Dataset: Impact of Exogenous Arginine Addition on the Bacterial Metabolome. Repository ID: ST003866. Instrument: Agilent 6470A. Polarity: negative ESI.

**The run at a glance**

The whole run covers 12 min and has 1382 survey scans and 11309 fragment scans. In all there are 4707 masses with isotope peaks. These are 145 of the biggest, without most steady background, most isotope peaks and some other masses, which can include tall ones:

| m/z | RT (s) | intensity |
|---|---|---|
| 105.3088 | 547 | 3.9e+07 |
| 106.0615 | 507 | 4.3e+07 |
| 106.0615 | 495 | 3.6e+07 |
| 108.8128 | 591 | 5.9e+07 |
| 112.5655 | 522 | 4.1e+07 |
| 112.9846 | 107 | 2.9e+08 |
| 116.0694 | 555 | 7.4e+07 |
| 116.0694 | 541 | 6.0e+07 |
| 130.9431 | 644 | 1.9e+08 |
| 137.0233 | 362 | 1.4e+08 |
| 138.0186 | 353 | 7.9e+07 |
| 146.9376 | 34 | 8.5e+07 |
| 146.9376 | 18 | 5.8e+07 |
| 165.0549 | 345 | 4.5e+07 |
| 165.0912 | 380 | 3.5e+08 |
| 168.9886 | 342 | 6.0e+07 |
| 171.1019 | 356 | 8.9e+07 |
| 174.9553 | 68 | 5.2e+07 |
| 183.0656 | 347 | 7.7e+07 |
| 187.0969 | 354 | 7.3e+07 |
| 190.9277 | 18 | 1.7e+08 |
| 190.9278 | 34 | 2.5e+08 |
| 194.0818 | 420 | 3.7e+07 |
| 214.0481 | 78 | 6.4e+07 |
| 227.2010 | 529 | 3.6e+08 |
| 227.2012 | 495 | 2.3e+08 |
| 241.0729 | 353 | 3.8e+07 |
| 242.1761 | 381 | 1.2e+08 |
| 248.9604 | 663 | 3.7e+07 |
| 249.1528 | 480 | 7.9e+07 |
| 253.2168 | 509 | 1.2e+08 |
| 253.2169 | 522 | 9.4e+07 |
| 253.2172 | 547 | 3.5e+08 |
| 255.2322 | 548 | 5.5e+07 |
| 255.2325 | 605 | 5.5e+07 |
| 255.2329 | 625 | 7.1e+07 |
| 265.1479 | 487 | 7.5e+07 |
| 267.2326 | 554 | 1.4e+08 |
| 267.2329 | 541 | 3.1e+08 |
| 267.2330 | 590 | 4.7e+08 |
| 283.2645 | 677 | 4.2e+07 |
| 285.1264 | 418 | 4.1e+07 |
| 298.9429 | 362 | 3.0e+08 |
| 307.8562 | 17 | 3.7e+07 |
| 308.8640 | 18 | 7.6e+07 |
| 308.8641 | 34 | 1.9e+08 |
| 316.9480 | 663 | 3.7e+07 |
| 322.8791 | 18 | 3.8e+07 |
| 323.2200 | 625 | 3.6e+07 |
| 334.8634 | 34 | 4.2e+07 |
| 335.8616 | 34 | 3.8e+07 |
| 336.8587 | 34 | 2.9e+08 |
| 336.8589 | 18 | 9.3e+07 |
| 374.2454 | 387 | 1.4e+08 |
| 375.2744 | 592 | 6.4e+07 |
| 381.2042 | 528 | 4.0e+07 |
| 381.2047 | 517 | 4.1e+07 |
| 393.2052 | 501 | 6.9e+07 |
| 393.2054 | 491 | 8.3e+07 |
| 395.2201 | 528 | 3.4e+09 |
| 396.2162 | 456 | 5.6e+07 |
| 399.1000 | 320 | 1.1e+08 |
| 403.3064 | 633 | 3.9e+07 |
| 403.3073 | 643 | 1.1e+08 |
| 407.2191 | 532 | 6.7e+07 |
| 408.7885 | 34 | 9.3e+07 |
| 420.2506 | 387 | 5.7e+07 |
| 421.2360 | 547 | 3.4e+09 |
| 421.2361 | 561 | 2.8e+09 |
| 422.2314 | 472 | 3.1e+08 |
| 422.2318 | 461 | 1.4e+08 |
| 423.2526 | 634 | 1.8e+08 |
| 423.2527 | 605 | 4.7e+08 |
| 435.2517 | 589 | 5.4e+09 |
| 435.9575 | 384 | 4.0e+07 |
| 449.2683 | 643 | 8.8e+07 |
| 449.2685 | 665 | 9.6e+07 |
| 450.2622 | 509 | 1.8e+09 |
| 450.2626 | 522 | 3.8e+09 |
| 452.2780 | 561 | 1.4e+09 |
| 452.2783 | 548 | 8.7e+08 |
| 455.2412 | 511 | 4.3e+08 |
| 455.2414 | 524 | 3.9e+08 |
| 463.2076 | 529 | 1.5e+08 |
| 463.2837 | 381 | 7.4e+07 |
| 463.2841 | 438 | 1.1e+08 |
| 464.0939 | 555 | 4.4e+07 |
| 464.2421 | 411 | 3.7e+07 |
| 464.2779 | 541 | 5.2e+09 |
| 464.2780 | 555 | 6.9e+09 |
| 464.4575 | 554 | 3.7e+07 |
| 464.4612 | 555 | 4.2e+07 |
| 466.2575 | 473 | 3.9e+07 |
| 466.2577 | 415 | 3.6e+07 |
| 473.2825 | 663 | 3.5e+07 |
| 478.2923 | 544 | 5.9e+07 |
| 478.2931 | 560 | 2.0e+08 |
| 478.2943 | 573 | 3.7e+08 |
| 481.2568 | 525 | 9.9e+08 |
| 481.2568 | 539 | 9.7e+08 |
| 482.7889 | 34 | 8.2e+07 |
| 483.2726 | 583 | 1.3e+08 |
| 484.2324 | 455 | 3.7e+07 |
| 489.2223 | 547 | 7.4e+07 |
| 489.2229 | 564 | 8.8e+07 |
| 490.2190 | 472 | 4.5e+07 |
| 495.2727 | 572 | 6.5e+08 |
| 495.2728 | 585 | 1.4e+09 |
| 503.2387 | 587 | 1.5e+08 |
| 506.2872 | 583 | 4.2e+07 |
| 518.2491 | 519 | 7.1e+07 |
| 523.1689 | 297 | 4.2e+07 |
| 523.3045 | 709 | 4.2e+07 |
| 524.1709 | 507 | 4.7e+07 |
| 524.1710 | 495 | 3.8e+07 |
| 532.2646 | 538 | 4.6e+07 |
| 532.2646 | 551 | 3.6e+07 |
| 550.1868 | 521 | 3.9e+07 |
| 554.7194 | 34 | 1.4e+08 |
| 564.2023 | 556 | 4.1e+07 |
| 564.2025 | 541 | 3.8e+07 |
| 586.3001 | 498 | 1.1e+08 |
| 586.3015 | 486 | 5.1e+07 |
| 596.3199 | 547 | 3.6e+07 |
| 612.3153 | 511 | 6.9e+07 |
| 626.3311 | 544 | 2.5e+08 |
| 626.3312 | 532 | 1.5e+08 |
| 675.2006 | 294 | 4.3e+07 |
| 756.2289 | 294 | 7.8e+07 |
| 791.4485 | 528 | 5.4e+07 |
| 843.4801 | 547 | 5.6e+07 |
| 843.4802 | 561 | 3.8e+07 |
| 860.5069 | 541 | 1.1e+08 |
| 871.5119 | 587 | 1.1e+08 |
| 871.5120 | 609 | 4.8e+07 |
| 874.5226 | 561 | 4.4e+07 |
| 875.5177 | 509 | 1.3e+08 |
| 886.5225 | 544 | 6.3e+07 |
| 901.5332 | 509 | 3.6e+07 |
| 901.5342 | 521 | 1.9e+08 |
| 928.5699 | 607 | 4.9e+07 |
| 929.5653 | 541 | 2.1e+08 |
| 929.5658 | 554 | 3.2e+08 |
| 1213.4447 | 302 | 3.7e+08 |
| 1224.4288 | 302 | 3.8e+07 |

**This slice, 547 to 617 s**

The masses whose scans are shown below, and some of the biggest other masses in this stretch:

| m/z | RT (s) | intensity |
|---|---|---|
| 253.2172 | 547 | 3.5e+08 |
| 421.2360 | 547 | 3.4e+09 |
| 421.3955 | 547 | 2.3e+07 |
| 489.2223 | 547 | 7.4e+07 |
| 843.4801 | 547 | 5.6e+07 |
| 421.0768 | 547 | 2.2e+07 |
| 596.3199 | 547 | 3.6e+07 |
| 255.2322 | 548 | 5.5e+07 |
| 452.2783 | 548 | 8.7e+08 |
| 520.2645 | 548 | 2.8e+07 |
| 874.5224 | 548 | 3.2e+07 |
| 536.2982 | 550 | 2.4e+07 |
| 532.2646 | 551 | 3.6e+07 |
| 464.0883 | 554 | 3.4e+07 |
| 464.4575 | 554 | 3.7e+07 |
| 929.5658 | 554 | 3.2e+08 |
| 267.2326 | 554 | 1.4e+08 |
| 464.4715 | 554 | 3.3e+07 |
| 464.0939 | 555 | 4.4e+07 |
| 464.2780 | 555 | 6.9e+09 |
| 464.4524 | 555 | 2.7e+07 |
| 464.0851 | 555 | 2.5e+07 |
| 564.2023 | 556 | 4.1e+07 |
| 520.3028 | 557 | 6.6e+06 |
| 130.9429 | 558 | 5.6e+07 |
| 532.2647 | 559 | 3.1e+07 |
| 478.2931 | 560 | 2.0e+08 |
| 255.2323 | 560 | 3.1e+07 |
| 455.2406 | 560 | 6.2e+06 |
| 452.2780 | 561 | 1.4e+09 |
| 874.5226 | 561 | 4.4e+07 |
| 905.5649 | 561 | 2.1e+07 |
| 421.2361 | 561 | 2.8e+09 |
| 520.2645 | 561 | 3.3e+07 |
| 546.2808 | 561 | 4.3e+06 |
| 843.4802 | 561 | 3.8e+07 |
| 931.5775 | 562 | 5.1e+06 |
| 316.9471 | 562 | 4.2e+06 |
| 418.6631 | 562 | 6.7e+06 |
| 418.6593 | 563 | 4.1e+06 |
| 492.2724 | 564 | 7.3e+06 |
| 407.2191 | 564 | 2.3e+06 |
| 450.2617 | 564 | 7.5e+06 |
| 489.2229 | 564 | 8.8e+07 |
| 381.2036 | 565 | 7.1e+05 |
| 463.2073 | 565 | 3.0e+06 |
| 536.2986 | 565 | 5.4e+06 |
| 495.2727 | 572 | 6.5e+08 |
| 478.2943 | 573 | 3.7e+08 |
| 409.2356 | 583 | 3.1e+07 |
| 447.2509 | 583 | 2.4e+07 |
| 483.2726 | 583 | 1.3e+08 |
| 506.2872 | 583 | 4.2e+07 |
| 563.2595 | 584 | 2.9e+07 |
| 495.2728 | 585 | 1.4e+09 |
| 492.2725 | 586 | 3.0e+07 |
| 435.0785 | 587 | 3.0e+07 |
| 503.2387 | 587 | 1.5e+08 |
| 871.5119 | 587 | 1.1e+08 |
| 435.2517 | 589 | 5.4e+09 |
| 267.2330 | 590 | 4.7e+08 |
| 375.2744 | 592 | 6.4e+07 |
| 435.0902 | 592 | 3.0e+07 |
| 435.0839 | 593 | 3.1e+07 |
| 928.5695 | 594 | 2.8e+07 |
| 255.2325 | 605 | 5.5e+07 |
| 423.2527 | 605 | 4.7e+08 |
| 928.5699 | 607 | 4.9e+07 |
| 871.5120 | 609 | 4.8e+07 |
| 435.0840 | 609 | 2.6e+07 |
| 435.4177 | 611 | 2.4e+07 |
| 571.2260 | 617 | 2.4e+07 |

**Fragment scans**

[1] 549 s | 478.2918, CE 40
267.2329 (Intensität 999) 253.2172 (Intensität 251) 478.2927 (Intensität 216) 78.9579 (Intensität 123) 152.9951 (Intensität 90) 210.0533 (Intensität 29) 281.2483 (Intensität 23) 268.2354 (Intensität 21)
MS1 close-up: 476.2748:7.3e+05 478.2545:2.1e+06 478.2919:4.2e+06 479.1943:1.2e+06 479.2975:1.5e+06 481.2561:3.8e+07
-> C23H45NO7P-; most likely C23H46NO7P as [M-H]-. No structure assigned. Confidence 0.80.
Annotated peaks:
  78.9579 = O3P-
  152.9951 = C3H6O5P-
  253.2172 = C16H29O2-
  267.2329 = C17H31O2-
  478.2927 = C23H45NO7P- precursor
Possible structures for C23H46NO7P [M-H]- (probability):
  CCCCCCCC=CCCCCCCCC(=O)OCC(O)COP(=O)(O)OCCNC (in silico): 0.13
  CCCCCCC1CC1CCCCCCCC(=O)OCC(O)COP(=O)(O)OCCNC (in silico): 0.03
  other: 0.84

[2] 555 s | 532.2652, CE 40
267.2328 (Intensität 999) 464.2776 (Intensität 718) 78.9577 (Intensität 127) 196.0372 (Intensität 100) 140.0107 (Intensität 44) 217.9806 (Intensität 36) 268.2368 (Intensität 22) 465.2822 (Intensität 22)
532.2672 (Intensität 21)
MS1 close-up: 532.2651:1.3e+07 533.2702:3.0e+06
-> Best ion formula, uncertain: C25H43NO9P-. This ion alone may not settle the call. Confidence 0.69.
Annotated peaks:
  78.9577 = O3P-
  140.0107 = C2H7NO4P-
  196.0372 = C5H11NO5P-
  267.2328 = C17H31O2-
  532.2672 = C25H43NO9P- precursor

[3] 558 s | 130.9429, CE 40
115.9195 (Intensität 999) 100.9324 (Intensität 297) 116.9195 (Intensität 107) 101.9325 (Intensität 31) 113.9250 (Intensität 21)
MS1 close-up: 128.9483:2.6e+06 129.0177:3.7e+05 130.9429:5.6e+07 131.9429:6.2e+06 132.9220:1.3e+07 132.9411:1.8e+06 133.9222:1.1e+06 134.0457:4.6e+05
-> Reads as inorganic or metal-containing ion. Confidence 0.80.

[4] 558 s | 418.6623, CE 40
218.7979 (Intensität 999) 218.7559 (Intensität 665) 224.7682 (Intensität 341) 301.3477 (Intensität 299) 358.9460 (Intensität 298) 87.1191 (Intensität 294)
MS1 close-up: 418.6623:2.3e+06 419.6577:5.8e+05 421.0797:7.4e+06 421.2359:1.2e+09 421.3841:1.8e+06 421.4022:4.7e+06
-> Reads as inorganic or metal-containing ion. Confidence 0.65.

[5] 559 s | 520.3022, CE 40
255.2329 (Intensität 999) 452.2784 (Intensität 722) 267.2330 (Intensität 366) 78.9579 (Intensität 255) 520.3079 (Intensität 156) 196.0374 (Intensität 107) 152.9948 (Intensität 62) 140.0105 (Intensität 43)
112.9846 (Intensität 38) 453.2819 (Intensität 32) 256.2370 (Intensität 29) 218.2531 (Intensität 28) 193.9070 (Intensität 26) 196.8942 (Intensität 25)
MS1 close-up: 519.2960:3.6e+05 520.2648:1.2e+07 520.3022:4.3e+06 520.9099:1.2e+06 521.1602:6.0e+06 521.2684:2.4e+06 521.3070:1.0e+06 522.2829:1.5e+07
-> C25H47NO8P-; most likely C25H48NO8P as [M-H]-. No structure assigned. Confidence 0.91. Class: Glycerophospholipids. A better scan would help confirm this. The spectrum may be mixed.
Annotated peaks:
  78.9579 = O3P-
  140.0105 = C2H7NO4P-
  152.9948 = C3H6O5P-
  196.0374 = C5H11NO5P-
  255.2329 = C16H31O2-
  267.2330 = C17H31O2-
  452.2784 = C21H43NO7P- (C4H4O lost)
  520.3079 = C25H47NO8P- precursor
Possible structures for C25H48NO8P [M-H]- (probability):
  CCCCCCCC=CCCCCCCCC(=O)OCC(O)COP(=O)(O)OCCNC(=O)CC: 0.16
  other: 0.84

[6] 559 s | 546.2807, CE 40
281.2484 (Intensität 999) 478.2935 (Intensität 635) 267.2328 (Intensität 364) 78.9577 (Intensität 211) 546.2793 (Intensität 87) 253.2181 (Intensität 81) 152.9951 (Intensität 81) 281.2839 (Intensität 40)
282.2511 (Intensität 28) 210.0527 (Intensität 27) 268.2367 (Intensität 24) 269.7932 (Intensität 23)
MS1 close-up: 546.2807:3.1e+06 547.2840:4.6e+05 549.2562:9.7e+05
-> Appears at about the same time as scan 1, and together they fit one molecule, C23H46NO7P, as [M-H]- there and [M-H+HCOONa]- here. Without that clue: Formula candidates: C26H45NO9P-, score 0.62. If right, neutral C26H46NO9P, [M-H]-. If C26H45NO9P-: fragment formulas: 281.2484 C18H33O2-, 267.2328 C17H31O2-, 253.2181 C16H29O2-, 152.9951 C3H6O5P-, 78.9577 O3P-.

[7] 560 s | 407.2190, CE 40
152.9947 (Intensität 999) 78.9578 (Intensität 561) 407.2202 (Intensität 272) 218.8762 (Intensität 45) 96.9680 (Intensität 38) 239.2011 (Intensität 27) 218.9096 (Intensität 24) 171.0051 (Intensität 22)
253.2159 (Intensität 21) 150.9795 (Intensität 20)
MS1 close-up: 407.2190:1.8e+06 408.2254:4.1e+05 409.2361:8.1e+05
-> A weak lead: LPA 16:1, C19H37O7P, [M-H]-. Confidence 0.63.
Annotated peaks:
  78.9578 = O3P-
  152.9947 = C3H6O5P-
  407.2202 = C19H36O7P- precursor

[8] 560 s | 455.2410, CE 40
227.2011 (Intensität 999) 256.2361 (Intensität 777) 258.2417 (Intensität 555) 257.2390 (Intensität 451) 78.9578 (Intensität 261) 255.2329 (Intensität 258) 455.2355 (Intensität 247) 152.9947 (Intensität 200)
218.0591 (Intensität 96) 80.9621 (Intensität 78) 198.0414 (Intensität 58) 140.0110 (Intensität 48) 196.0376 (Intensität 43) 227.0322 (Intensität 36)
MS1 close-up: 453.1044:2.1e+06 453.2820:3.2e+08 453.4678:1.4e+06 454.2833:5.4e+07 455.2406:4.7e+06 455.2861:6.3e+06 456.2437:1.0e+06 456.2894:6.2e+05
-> Best ion formula, uncertain: C20H40O9P-. A better scan would help confirm this. Confidence 0.81. The spectrum may be mixed.
Annotated peaks:
  78.9578 = O3P-
  152.9947 = C3H6O5P-
  227.2011 = C14H27O2-
  255.2329 = C16H31O2-
  455.2355 = C20H40O9P- precursor

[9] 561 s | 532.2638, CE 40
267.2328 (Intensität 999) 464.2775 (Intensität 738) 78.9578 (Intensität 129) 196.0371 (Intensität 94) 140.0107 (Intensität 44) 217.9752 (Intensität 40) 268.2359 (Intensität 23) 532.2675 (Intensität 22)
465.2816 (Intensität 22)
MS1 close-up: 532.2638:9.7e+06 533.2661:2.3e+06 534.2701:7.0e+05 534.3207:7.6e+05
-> Formula candidates: C25H43NO9P-, score 0.36.

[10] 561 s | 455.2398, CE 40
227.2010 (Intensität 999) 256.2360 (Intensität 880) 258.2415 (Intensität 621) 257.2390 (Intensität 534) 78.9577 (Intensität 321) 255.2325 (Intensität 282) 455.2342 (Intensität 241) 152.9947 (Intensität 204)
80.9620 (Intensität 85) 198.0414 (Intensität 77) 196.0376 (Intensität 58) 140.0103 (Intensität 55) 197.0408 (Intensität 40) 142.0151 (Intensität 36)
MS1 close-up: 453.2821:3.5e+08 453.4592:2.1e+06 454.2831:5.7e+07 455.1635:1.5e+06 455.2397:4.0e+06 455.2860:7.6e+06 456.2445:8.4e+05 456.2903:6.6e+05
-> Best ion formula, uncertain: C20H40O9P-. Confidence 0.83. Class: Glycerophospholipids. The spectrum may be mixed.
Annotated peaks:
  78.9577 = O3P-
  152.9947 = C3H6O5P-
  227.2010 = C14H27O2-
  255.2325 = C16H31O2-
  455.2342 = C20H40O9P- precursor

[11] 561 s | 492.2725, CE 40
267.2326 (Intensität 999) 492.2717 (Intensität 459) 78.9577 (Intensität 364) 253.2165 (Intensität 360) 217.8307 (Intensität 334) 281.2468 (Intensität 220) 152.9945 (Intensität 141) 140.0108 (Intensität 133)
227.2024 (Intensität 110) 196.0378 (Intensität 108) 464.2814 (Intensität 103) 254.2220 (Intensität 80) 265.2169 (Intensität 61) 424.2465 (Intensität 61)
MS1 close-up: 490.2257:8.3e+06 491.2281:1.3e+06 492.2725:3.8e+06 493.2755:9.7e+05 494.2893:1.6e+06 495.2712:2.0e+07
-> [M-H]- of C23H44NO8P; a weak lead is CCCCCCC=CCCCCCCCC(=O)OCC(O)COP(=O)(O)OCCNC(C)=O or something close to it. Confidence 0.50.
Annotated peaks:
  78.9577 = O3P-
  140.0108 = C2H7NO4P-
  152.9945 = C3H6O5P-
  196.0378 = C5H11NO5P-
  227.2024 = C14H27O2-
  253.2165 = C16H29O2-
  265.2169 = C17H29O2-
  267.2326 = C17H31O2-
  281.2468 = C18H33O2-
  424.2465 = C19H39NO7P- (C4H4O lost)
  492.2717 = C23H43NO8P- precursor

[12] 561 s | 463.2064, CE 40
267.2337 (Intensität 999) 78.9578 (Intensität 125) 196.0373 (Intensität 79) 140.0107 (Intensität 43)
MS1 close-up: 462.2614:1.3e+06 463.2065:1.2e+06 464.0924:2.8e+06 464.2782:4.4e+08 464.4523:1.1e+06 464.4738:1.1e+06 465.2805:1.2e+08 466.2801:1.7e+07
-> Unassigned.

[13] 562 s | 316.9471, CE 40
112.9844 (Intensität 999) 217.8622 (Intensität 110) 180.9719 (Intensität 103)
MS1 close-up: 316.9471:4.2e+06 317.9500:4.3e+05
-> Probably not a sample metabolite as such: salt cluster ion, C5HO6F6Na2-. Confidence 0.95.

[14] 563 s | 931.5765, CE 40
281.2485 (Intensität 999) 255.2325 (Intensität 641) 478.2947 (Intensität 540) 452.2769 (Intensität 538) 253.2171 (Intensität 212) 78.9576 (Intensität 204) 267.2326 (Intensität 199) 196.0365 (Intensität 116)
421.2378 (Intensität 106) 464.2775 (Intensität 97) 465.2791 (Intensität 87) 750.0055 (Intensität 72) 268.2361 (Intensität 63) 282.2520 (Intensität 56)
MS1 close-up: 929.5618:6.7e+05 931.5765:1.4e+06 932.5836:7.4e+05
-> Best ion formula, uncertain: C44H87N2O14P2-. What was isolated is the M+2 isotope of that ion. Confidence 0.76.

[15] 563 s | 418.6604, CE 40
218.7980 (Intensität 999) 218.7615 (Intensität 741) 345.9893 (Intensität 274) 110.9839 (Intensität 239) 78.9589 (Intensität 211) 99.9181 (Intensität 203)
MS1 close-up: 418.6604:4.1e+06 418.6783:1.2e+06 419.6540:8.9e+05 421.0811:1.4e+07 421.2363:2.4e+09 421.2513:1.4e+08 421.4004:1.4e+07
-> Reads as inorganic or metal-containing ion. Confidence 0.65.

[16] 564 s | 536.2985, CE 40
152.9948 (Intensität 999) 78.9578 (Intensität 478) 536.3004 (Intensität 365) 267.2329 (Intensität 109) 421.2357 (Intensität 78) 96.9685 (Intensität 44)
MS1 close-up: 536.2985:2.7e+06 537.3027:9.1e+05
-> C25H47NO9P-; most likely C25H48NO9P as [M-H]-. No structure assigned. Confidence 0.99. Class: Glycerophospholipids.
Annotated peaks:
  78.9578 = O3P-
  96.9685 = H2O4P-
  152.9948 = C3H6O5P-
  267.2329 = C17H31O2-
  421.2357 = C20H38O7P-
  536.3004 = C25H47NO9P- precursor

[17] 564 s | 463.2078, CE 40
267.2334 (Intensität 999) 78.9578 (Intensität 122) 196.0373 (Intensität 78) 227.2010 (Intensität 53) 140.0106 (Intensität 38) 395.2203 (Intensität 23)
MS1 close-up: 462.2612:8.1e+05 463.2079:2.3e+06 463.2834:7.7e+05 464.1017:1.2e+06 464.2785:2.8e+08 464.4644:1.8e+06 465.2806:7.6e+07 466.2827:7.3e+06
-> Best ion formula, uncertain: C19H37NaO9P-. This ion alone may not settle the call. Confidence 0.72.
Annotated peaks:
  78.9578 = O3P-
  227.2010 = C14H27O2-
  267.2334 = C17H31O2-

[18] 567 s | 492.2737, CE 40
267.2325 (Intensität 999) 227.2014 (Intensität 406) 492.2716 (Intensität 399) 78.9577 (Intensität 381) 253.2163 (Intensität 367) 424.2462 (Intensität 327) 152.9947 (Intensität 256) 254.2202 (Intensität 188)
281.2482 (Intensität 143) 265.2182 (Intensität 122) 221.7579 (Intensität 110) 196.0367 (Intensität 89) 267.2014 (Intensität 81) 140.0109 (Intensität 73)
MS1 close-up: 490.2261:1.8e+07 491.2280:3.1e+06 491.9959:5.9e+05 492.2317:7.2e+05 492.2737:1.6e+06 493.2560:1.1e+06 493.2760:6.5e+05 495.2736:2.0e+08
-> [M-H]- of C23H44NO8P; a weak lead is CCCCCCC=CCCCCCCCC(=O)OCC(O)COP(=O)(O)OCCNC(C)=O or something close to it. Confidence 0.51. Class: Glycerophospholipids.
Annotated peaks:
  78.9577 = O3P-
  140.0109 = C2H7NO4P-
  152.9947 = C3H6O5P-
  196.0367 = C5H11NO5P-
  227.2014 = C14H27O2-
  253.2163 = C16H29O2-
  265.2182 = C17H29O2-
  267.2325 = C17H31O2-
  281.2482 = C18H33O2-
  424.2462 = C19H39NO7P- (C4H4O lost)
  492.2716 = C23H43NO8P- precursor

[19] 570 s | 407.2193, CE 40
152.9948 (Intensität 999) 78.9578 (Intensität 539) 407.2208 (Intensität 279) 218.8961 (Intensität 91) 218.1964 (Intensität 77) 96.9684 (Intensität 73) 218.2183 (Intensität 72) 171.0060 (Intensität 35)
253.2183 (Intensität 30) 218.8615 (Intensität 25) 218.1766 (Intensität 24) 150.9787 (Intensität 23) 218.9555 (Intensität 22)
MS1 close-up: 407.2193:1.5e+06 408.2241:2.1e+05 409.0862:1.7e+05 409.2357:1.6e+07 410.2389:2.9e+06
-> [M-H]- of LPA 16:1, C19H37O7P. Confidence 0.93.
Annotated peaks:
  78.9578 = O3P-
  96.9684 = H2O4P-
  152.9948 = C3H6O5P-
  407.2208 = C19H36O7P- precursor

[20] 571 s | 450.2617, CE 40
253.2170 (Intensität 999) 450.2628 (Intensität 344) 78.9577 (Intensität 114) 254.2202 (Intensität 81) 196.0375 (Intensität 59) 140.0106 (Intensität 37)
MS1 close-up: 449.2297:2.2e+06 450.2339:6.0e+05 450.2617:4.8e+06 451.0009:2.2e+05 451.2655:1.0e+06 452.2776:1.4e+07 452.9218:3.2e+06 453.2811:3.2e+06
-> Lipid: LPE 16:1 (C21H42NO7P, [M-H]-).
Annotated peaks:
  78.9577 = O3P-
  196.0375 = C5H11NO5P-
  253.2170 = C16H29O2-
  450.2628 = C21H41NO7P- precursor

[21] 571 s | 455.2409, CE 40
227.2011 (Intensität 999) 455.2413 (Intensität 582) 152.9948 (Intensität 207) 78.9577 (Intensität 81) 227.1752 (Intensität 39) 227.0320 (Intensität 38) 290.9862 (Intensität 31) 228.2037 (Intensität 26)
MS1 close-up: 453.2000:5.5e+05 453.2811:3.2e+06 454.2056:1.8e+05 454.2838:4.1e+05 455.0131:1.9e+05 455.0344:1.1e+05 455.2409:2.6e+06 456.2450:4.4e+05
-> lysophosphatidylglycerol; LPG 14:0; C20H41O9P; [M-H]-. Branching and the place of the chain on the backbone are not determined.
Annotated peaks:
  78.9577 = O3P-
  152.9948 = C3H6O5P-
  227.2011 = C14H27O2-
  455.2413 = C20H40O9P- precursor

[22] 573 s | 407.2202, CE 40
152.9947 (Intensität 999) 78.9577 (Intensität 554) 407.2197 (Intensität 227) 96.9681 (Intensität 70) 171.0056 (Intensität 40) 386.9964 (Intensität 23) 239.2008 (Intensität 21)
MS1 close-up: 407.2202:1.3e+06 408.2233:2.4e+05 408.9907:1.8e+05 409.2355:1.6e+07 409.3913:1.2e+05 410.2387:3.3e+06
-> [M-H]- of LPA 16:1, C19H37O7P. Confidence 0.96.
Annotated peaks:
  78.9577 = O3P-
  96.9681 = H2O4P-
  152.9947 = C3H6O5P-
  407.2197 = C19H36O7P- precursor

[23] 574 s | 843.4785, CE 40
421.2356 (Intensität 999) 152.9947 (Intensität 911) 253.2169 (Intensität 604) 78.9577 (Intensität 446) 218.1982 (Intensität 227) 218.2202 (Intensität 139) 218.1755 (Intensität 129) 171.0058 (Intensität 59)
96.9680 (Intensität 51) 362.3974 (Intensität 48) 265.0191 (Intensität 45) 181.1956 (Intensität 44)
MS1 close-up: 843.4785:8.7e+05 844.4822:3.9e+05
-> Composition C40H77O14P2-; not identified further. Confidence 0.94. Class: Glycerophospholipids. This ion alone may not settle the call.
Annotated peaks:
  78.9577 = O3P-
  96.9680 = H2O4P-
  152.9947 = C3H6O5P-
  171.0058 = C3H8O6P-
  181.1956 = C13H25-
  253.2169 = C16H29O2-

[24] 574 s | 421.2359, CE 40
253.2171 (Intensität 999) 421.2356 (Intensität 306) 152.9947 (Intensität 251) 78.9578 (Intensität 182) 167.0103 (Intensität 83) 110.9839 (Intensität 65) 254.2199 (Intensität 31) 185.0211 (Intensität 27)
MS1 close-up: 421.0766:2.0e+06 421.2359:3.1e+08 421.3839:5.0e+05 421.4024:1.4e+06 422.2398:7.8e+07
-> C20H38O7P-; most likely C20H39O7P as [M-H]-. No structure assigned. Confidence 0.97.
Annotated peaks:
  78.9578 = O3P-
  110.9839 = CH4O4P-
  152.9947 = C3H6O5P-
  167.0103 = C4H8O5P-
  253.2171 = C16H29O2-
  421.2356 = C20H38O7P- precursor
Possible structures for C20H39O7P [M-H]- (probability):
  CCCCCCC=CCCCCCCCC(=O)OCC(O)COP(=O)(O)OC (in silico): 0.17
  CCCCCCC=CCCCCCCCC(=O)OC(CO)COP(=O)(O)OC (in silico): 0.04
  other: 0.79

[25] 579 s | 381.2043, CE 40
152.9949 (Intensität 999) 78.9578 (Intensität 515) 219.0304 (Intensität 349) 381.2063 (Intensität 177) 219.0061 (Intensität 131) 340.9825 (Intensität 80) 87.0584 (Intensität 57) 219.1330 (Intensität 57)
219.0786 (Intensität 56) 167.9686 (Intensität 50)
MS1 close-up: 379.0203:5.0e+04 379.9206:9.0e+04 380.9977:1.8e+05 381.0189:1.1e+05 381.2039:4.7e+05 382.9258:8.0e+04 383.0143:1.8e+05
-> Likely the lipid LPA 14:0 (C17H35O7P, [M-H]-). Confidence 0.71.
Annotated peaks:
  78.9578 = O3P-
  152.9949 = C3H6O5P-
  219.0786 = C9H16O4P-
  381.2063 = C17H34O7P- precursor

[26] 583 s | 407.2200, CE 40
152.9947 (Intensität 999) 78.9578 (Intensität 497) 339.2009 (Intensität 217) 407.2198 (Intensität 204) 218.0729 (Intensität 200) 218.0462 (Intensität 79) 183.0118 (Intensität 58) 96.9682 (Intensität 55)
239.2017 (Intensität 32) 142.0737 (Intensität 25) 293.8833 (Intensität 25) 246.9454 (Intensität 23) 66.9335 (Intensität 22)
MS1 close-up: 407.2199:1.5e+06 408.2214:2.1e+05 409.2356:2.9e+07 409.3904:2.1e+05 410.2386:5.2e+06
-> A weak lead: LPA 16:1, C19H37O7P, [M-H]-. Confidence 0.61.
Annotated peaks:
  78.9578 = O3P-
  96.9682 = H2O4P-
  152.9947 = C3H6O5P-
  407.2198 = C19H36O7P- precursor

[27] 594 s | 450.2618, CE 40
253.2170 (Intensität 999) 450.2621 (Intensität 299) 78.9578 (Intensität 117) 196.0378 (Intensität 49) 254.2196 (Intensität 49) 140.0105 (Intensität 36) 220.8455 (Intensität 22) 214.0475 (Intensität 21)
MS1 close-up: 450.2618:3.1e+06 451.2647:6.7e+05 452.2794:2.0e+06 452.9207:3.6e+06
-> Level 3: LPE 16:1 | C21H42NO7P | [M-H]-. The chain is known only by its carbons and double bonds.
Annotated peaks:
  78.9578 = O3P-
  196.0378 = C5H11NO5P-
  253.2170 = C16H29O2-
  450.2621 = C21H41NO7P- precursor

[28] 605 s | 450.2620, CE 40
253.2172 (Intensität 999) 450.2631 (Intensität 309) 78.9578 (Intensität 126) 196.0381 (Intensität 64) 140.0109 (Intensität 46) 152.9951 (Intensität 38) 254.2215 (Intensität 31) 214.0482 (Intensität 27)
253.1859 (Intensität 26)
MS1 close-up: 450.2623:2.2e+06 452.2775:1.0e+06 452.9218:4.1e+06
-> lysophosphatidylethanolamine; LPE 16:1; C21H42NO7P; [M-H]-.
Annotated peaks:
  78.9578 = O3P-
  140.0109 = C2H7NO4P-
  253.2172 = C16H29O2-
  450.2631 = C21H41NO7P- precursor

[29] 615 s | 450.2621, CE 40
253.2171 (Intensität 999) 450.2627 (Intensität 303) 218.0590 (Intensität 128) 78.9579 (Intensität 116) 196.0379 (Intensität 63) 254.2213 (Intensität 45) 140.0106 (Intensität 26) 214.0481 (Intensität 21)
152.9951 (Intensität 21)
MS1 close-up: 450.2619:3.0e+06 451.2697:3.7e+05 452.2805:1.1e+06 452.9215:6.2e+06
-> LPE 16:1, C21H42NO7P, [M-H]-; lysophosphatidylethanolamine by its class-specific fragments.
Annotated peaks:
  78.9579 = O3P-
  196.0379 = C5H11NO5P-
  253.2171 = C16H29O2-
  450.2627 = C21H41NO7P- precursor

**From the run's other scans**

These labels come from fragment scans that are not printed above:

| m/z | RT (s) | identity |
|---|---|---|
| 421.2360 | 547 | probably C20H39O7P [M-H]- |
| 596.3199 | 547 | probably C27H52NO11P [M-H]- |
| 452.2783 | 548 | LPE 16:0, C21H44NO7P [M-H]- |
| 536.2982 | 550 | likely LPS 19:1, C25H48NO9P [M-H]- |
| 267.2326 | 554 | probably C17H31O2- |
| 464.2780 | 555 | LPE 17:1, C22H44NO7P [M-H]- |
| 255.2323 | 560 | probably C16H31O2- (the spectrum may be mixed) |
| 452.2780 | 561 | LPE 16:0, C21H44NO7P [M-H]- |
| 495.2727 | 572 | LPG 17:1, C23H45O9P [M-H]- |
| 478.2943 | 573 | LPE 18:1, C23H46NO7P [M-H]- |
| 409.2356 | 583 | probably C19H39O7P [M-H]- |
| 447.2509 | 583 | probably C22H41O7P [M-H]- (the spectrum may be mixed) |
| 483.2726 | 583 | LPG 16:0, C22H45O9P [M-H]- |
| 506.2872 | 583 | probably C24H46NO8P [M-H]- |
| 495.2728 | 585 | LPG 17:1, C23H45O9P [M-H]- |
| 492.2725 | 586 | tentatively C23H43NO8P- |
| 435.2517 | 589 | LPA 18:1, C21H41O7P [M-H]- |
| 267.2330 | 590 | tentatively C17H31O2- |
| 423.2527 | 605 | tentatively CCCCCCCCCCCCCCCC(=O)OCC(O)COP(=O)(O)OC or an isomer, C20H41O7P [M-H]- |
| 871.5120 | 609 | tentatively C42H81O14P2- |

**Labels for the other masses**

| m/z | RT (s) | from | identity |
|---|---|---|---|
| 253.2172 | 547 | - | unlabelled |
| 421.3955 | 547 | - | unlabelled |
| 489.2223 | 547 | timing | probably [M-H+HCOONa]- of the molecule that gives 421.2360 (C20H39O7P) |
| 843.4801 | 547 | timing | probably [2M-H]- of the molecule that gives 421.2360 (C20H39O7P) |
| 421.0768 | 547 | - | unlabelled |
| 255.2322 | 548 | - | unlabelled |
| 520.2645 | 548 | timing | probably [M-H+HCOONa]- of the molecule that gives 452.2783 (LPE 16:0) |
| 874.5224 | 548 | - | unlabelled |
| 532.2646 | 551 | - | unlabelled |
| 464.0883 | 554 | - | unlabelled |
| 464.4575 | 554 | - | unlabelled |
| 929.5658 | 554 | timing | probably [2M-H]- of the molecule that gives 464.2780 (LPE 17:1) |
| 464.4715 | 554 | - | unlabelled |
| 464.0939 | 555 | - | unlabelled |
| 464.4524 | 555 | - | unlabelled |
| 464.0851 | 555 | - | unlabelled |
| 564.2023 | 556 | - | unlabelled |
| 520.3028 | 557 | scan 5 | probably C25H48NO8P [M-H]- (the spectrum may be mixed) |
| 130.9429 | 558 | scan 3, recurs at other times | probably an inorganic or metal-containing ion (perhaps background, or a peak's tail) |
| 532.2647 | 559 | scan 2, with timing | tentatively C25H43NO9P-, though it may just be [M-H+CH3COONa]- of the molecule that gives 450.2617 (LPE 16:1) |
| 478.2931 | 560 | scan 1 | probably C23H46NO7P [M-H]- |
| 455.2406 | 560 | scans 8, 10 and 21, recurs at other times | LPG 14:0, C20H41O9P [M-H]- (perhaps background, or a peak's tail) |
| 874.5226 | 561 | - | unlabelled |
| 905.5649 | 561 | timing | probably [2M-H]- of the molecule that gives 452.2780 (LPE 16:0) |
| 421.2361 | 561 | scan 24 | probably C20H39O7P [M-H]- |
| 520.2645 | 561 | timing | probably [M-H+HCOONa]- of the molecule that gives 452.2780 (LPE 16:0) |
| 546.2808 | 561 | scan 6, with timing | probably [M-H+HCOONa]- of the molecule that gives 478.2931 (C23H46NO7P) |
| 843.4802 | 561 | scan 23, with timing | probably [2M-H]- of the molecule that gives 421.2361 (C20H39O7P) |
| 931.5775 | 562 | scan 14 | perhaps an isotope peak of C44H87N2O14P2- |
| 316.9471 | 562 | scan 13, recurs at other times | probably a salt cluster ion (perhaps background, or a peak's tail) |
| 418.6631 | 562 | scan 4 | probably an inorganic or metal-containing ion |
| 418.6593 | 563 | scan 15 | probably an inorganic or metal-containing ion |
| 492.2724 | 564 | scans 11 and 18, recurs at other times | tentatively CCCCCCC=CCCCCCCCC(=O)OCC(O)COP(=O)(O)OCCNC(C)=O or an isomer, C23H44NO8P [M-H]- (perhaps background, or a peak's tail) |
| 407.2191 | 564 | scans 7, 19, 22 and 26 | LPA 16:1, C19H37O7P [M-H]- |
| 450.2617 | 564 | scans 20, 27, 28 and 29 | LPE 16:1, C21H42NO7P [M-H]- |
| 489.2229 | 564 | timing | probably [M-H+CH3COONa]- of the molecule that gives 407.2191 (LPA 16:1) |
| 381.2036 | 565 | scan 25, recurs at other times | likely LPA 14:0, C17H35O7P [M-H]- (perhaps background, or a peak's tail) |
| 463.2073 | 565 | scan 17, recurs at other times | tentatively C19H37NaO9P- (perhaps background, or a peak's tail) |
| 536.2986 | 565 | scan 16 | probably C25H48NO9P [M-H]- |
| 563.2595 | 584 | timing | probably [M-H+HCOONa]- of the molecule that gives 495.2728 (LPG 17:1) |
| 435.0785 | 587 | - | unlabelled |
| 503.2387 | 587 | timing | probably [M-H+HCOONa]- of the molecule that gives 435.2517 (LPA 18:1) |
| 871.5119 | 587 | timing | probably [2M-H]- of the molecule that gives 435.2517 (LPA 18:1) |
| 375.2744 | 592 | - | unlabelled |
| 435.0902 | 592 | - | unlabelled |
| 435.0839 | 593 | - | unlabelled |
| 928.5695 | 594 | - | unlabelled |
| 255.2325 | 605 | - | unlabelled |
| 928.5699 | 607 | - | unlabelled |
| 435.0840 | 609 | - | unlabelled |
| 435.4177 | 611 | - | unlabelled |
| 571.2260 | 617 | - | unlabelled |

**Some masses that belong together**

- At 547 s, 3 masses probably come from one molecule, C20H39O7P: 421.2360 [M-H]-, 489.2223 [M-H+HCOONa]- and 843.4801 [2M-H]-.
- At 548 s, 2 masses probably come from one molecule, LPE 16:0 (C21H44NO7P): 452.2783 [M-H]- and 520.2645 [M-H+HCOONa]-.
- At 555 s, 2 masses probably come from one molecule, LPE 17:1 (C22H44NO7P): 464.2780 [M-H]- and 929.5658 [2M-H]-.
- At 560 s, 2 masses probably come from one molecule, C23H46NO7P: 478.2931 [M-H]- and 546.2808 [M-H+HCOONa]-.
- At 561 s, 3 masses probably come from one molecule, LPE 16:0 (C21H44NO7P): 452.2780 [M-H]-, 520.2645 [M-H+HCOONa]- and 905.5649 [2M-H]-.
- At 561 s, 2 masses probably come from one molecule, C20H39O7P: 421.2361 [M-H]- and 843.4802 [2M-H]-.
- At 564 s, 2 masses probably come from one molecule, LPA 16:1 (C19H37O7P): 407.2191 [M-H]- and 489.2229 [M-H+CH3COONa]-.
- At 585 s, 2 masses probably come from one molecule, LPG 17:1 (C23H45O9P): 495.2728 [M-H]- and 563.2595 [M-H+HCOONa]-.
- At 589 s, 3 masses probably come from one molecule, LPA 18:1 (C21H41O7P): 435.2517 [M-H]-, 503.2387 [M-H+HCOONa]- and 871.5119 [2M-H]-.